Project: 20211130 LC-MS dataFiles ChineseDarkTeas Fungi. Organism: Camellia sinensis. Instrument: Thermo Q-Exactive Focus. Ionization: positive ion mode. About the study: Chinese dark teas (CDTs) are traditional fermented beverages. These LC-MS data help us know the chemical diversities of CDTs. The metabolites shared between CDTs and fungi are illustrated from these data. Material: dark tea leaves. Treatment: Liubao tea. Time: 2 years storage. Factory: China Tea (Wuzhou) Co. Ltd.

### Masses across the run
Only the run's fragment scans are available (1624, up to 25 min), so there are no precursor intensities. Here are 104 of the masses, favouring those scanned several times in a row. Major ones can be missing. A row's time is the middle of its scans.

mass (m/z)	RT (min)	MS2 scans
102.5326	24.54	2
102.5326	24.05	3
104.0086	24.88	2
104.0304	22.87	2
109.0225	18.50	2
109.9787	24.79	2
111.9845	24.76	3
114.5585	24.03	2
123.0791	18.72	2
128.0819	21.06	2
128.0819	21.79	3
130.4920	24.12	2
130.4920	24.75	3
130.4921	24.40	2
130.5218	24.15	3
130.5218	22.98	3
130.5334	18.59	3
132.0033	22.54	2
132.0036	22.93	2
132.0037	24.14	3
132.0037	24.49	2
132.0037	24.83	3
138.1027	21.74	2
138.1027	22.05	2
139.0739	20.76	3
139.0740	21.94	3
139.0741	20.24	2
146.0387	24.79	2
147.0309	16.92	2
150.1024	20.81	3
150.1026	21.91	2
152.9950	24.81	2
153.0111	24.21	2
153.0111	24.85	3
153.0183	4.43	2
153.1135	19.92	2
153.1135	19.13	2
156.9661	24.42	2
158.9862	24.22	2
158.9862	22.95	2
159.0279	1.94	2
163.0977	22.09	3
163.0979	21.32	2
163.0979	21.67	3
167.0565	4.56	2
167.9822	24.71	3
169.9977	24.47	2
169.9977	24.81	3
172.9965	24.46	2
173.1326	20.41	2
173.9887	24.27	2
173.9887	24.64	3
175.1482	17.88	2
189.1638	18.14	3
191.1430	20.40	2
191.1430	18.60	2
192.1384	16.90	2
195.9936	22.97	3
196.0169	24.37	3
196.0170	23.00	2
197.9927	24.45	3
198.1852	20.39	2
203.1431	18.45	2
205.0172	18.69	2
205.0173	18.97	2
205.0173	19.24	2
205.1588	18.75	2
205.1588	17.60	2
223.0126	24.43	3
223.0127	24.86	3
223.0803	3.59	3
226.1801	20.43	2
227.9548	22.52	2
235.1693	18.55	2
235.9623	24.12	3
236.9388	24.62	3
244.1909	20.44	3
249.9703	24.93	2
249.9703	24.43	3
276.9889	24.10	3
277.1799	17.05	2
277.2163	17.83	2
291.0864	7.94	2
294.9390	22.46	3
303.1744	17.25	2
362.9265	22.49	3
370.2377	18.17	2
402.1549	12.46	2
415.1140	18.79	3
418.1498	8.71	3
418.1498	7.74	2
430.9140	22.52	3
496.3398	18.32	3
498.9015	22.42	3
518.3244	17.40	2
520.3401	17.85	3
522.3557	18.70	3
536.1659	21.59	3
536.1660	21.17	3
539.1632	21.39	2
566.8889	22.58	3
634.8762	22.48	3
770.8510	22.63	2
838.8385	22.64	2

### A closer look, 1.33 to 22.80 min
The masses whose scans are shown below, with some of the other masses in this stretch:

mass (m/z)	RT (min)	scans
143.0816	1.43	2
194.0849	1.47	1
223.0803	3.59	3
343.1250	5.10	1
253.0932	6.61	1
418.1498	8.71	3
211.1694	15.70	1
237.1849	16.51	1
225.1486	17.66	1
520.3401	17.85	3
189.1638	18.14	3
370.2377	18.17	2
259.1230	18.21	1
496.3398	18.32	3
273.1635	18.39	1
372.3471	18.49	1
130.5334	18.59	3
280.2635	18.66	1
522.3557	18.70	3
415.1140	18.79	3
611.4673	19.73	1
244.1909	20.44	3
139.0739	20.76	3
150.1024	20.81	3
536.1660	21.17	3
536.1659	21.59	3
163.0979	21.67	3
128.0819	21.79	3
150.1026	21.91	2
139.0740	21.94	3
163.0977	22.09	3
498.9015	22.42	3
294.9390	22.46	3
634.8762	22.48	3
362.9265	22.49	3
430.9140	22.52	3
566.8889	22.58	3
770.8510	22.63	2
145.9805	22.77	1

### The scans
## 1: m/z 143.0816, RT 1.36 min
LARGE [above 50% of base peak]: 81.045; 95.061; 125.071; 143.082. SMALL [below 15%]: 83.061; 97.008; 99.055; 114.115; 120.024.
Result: C6H11N2O2+; most likely C6H10N2O2 as [M+H]+. No structure assigned. Estimated probability 0.98.
Assigned peaks: 81.045 C4H5N2+ | 95.061 C5H7N2+ | 99.055 C4H7N2O+ | 125.071 C6H9N2O+ | 143.082 C6H11N2O2+ precursor

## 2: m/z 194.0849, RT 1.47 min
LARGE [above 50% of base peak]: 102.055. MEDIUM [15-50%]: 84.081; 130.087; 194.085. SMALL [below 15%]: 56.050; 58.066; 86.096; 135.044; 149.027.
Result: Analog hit: Methionine sulfoxide | CS(=O)CCC(N)C(=O)O | [M+H]+ | delta +28.0313 | +C2H4. Likely C7H15NO3S, observed as [M+H]+. Treat the relationship as a lead only.
Assigned peaks: 56.050 C3H6N+ | 58.066 C3H8N+ | 84.081 C5H10N+ | 86.096 C5H12N+ | 102.055 C4H8NO2+ | 130.087 C6H12NO2+ | 149.027 C5H9O3S+ | 194.085 C7H16NO3S+ precursor

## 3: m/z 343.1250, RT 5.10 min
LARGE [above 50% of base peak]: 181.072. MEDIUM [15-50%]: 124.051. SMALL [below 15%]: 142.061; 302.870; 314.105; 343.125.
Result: C13H19N4O7+; most likely C13H18N4O7 as [M+H]+. No structure assigned. Estimated probability 0.97.
Ranked candidates for C13H18N4O7 [M+H]+: 0.09 Cn1c(=O)c2c(ncn2C2OC(CO)C(O)C(O)C2O)n(C)c1=O | 0.05 Cn1c(=O)c2ncn(C3OC(C(O)CO)C(O)C3O)c2n(C)c1=O | 0.04 Cn1cnc2c1c(=O)n(C1OC(CO)C(O)C(O)C1O)c(=O)n2C (in silico) | 0.82 none of these
Assigned peaks: 124.051 C5H6N3O+ | 142.061 C5H8N3O2+ | 181.072 C7H9N4O2+ | 343.125 C13H19N4O7+ precursor

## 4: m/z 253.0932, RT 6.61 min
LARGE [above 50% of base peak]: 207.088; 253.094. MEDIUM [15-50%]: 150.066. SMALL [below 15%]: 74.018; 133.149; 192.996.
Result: C10H13N4O4+; most likely C10H12N4O4 as [M+H]+. No structure assigned. Estimated probability 0.89.
Ranked candidates for C10H12N4O4 [M+H]+: 0.12 3-(1,3-dimethyl-2,6-dioxo-7H-purin-8-yl)propanoic acid, Cn1c(=O)c2[nH]c(CCC(=O)O)nc2n(C)c1=O | 0.88 none of these
Assigned peaks: 150.066 C7H8N3O+ | 207.088 C9H11N4O2+ | 253.094 C10H13N4O4+ precursor

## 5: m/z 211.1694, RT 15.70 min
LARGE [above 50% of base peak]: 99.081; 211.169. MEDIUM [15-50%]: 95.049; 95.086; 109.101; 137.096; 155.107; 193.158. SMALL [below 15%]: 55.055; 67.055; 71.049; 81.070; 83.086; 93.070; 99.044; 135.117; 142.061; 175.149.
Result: Ion formula C13H23O2+; adduct and structure open. Estimated probability 0.99.
Assigned peaks: 55.055 C4H7+ | 67.055 C5H7+ | 71.049 C4H7O+ | 81.070 C6H9+ | 83.086 C6H11+ | 93.070 C7H9+ | 95.049 C6H7O+ | 95.086 C7H11+ | 99.044 C5H7O2+ | 99.081 C6H11O+ | 109.101 C8H13+ | 135.117 C10H15+ | 137.096 C9H13O+ | 155.107 C9H15O2+ | 175.149 C13H19+ | 193.158 C13H21O+ | 211.169 C13H23O2+ precursor

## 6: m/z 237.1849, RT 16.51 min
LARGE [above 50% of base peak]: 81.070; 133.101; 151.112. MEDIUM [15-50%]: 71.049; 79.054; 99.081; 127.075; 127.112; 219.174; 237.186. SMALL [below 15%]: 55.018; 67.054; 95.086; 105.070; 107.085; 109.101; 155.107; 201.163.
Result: Ion formula C15H25O2+; adduct and structure open. Estimated probability 1.00.
Assigned peaks: 55.018 C3H3O+ | 67.054 C5H7+ | 71.049 C4H7O+ | 79.054 C6H7+ | 81.070 C6H9+ | 95.086 C7H11+ | 99.081 C6H11O+ | 105.070 C8H9+ | 107.085 C8H11+ | 109.101 C8H13+ | 127.075 C7H11O2+ | 127.112 C8H15O+ | 133.101 C10H13+ | 151.112 C10H15O+ | 155.107 C9H15O2+ | 219.174 C15H23O+ | 237.186 C15H25O2+ precursor

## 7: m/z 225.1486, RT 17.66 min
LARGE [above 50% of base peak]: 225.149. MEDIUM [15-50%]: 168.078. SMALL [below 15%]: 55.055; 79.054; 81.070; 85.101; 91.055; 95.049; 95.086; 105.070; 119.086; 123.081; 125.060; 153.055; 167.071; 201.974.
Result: Level 3: related to the [M+H]+ ion of Germicidin A, CCc1c(O)cc(C(C)CC)oc1=O, with +C2H4 (+28.0313 Da). That gives C13H20O3 ([M+H]+). The link is tentative.
Assigned peaks: 55.055 C4H7+ | 79.054 C6H7+ | 81.070 C6H9+ | 85.101 C6H13+ | 91.055 C7H7+ | 95.049 C6H7O+ | 95.086 C7H11+ | 105.070 C8H9+ | 119.086 C9H11+ | 123.081 C8H11O+ | 125.060 C7H9O2+ | 153.055 C8H9O3+ | 167.071 C9H11O3+ | 168.078 C9H12O3+• | 225.149 C13H21O3+ precursor

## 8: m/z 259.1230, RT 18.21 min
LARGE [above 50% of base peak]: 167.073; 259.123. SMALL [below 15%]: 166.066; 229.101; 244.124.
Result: C18H15N2+; most likely C18H14N2 as [M+H]+. No structure assigned. Estimated probability 0.98. Class: Indoles and derivatives.
Ranked candidates for C18H14N2 [M+H]+: 0.39 N-phenylcarbazol-9-amine, c1ccc(Nn2c3ccccc3c3ccccc32)cc1 | 0.61 none of these
Assigned peaks: 166.066 C12H8N+ | 167.073 C12H9N+• | 259.123 C18H15N2+ precursor

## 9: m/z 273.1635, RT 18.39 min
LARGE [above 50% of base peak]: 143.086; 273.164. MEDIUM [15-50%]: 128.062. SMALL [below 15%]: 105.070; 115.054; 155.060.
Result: Ion formula C21H21+; adduct and structure open. A better scan would help confirm this. Estimated probability 0.94.
Assigned peaks: 105.070 C8H9+ | 128.062 C10H8+• | 143.086 C11H11+ | 273.164 C21H21+ precursor

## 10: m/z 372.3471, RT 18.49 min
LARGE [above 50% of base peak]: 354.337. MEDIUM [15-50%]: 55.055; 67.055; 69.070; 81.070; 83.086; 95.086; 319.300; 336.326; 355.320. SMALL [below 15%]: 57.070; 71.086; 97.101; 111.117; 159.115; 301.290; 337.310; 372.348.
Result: C22H46NO3+; most likely C22H45NO3 as [M+H]+. No structure assigned. Estimated probability 0.89.
Assigned peaks: 55.055 C4H7+ | 57.070 C4H9+ | 67.055 C5H7+ | 69.070 C5H9+ | 71.086 C5H11+ | 81.070 C6H9+ | 83.086 C6H11+ | 95.086 C7H11+ | 97.101 C7H13+ | 111.117 C8H15+ | 301.290 C22H37+ | 319.300 C22H39O+ | 336.326 C22H42NO+ | 337.310 C22H41O2+ | 354.337 C22H44NO2+ | 355.320 C22H43O3+ | 372.348 C22H46NO3+ precursor

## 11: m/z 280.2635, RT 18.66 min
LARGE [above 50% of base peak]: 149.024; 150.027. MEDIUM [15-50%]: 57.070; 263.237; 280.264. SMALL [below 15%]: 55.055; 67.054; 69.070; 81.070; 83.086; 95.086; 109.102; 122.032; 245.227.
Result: Ion formula C18H34NO+; adduct and structure open. Some main peaks are unassigned, so the spectrum may be mixed.

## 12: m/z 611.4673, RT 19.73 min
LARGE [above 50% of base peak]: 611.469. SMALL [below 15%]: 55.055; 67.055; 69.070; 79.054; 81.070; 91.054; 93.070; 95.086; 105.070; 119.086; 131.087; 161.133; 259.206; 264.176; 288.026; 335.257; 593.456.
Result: C39H63O5+; most likely C39H62O5 as [M+H]+. No structure assigned. Estimated probability 0.91.
Assigned peaks: 55.055 C4H7+ | 67.055 C5H7+ | 69.070 C5H9+ | 79.054 C6H7+ | 81.070 C6H9+ | 91.054 C7H7+ | 93.070 C7H9+ | 95.086 C7H11+ | 105.070 C8H9+ | 119.086 C9H11+ | 131.087 C10H11+ | 161.133 C12H17+ | 259.206 C18H27O+ | 593.456 C39H61O4+ | 611.469 C39H63O5+ precursor

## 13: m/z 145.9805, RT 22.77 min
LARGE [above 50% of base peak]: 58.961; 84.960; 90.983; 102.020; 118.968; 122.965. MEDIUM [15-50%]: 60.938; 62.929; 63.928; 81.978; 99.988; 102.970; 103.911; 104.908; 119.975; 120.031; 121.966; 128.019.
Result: Likely inorganic or metal-containing ion. Estimated probability 0.80.

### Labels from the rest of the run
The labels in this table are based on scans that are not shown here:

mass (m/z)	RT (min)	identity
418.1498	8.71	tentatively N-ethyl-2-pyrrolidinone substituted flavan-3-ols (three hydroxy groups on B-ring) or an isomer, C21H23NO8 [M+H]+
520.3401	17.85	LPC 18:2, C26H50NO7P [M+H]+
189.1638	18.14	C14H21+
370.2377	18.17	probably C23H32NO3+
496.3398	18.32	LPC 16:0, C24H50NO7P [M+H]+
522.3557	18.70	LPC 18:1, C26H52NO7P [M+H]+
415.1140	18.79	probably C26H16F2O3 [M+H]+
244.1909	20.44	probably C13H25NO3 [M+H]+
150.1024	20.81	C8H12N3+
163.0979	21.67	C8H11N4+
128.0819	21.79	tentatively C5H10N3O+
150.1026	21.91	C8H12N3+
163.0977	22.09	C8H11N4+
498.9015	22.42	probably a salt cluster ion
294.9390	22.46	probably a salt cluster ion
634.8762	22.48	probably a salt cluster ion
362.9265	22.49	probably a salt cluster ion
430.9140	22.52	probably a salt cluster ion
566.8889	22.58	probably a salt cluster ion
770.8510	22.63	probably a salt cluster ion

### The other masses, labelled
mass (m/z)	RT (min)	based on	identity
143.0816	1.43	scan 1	probably C6H10N2O2 [M+H]+
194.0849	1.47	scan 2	probably C7H15NO3S [M+H]+
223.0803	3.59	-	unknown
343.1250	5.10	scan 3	probably C13H18N4O7 [M+H]+
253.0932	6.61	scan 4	probably C10H12N4O4 [M+H]+
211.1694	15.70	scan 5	C13H23O2+
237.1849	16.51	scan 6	C15H25O2+
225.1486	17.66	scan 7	probably C13H20O3 [M+H]+
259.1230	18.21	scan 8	probably C18H14N2 [M+H]+
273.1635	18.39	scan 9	probably C21H21+
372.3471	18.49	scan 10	probably C22H45NO3 [M+H]+
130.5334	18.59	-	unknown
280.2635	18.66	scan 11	probably C18H34NO+ (the spectrum may be mixed)
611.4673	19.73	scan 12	probably C39H62O5 [M+H]+
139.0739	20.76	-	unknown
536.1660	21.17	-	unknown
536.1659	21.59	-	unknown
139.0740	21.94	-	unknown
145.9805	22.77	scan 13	probably an inorganic or metal-containing ion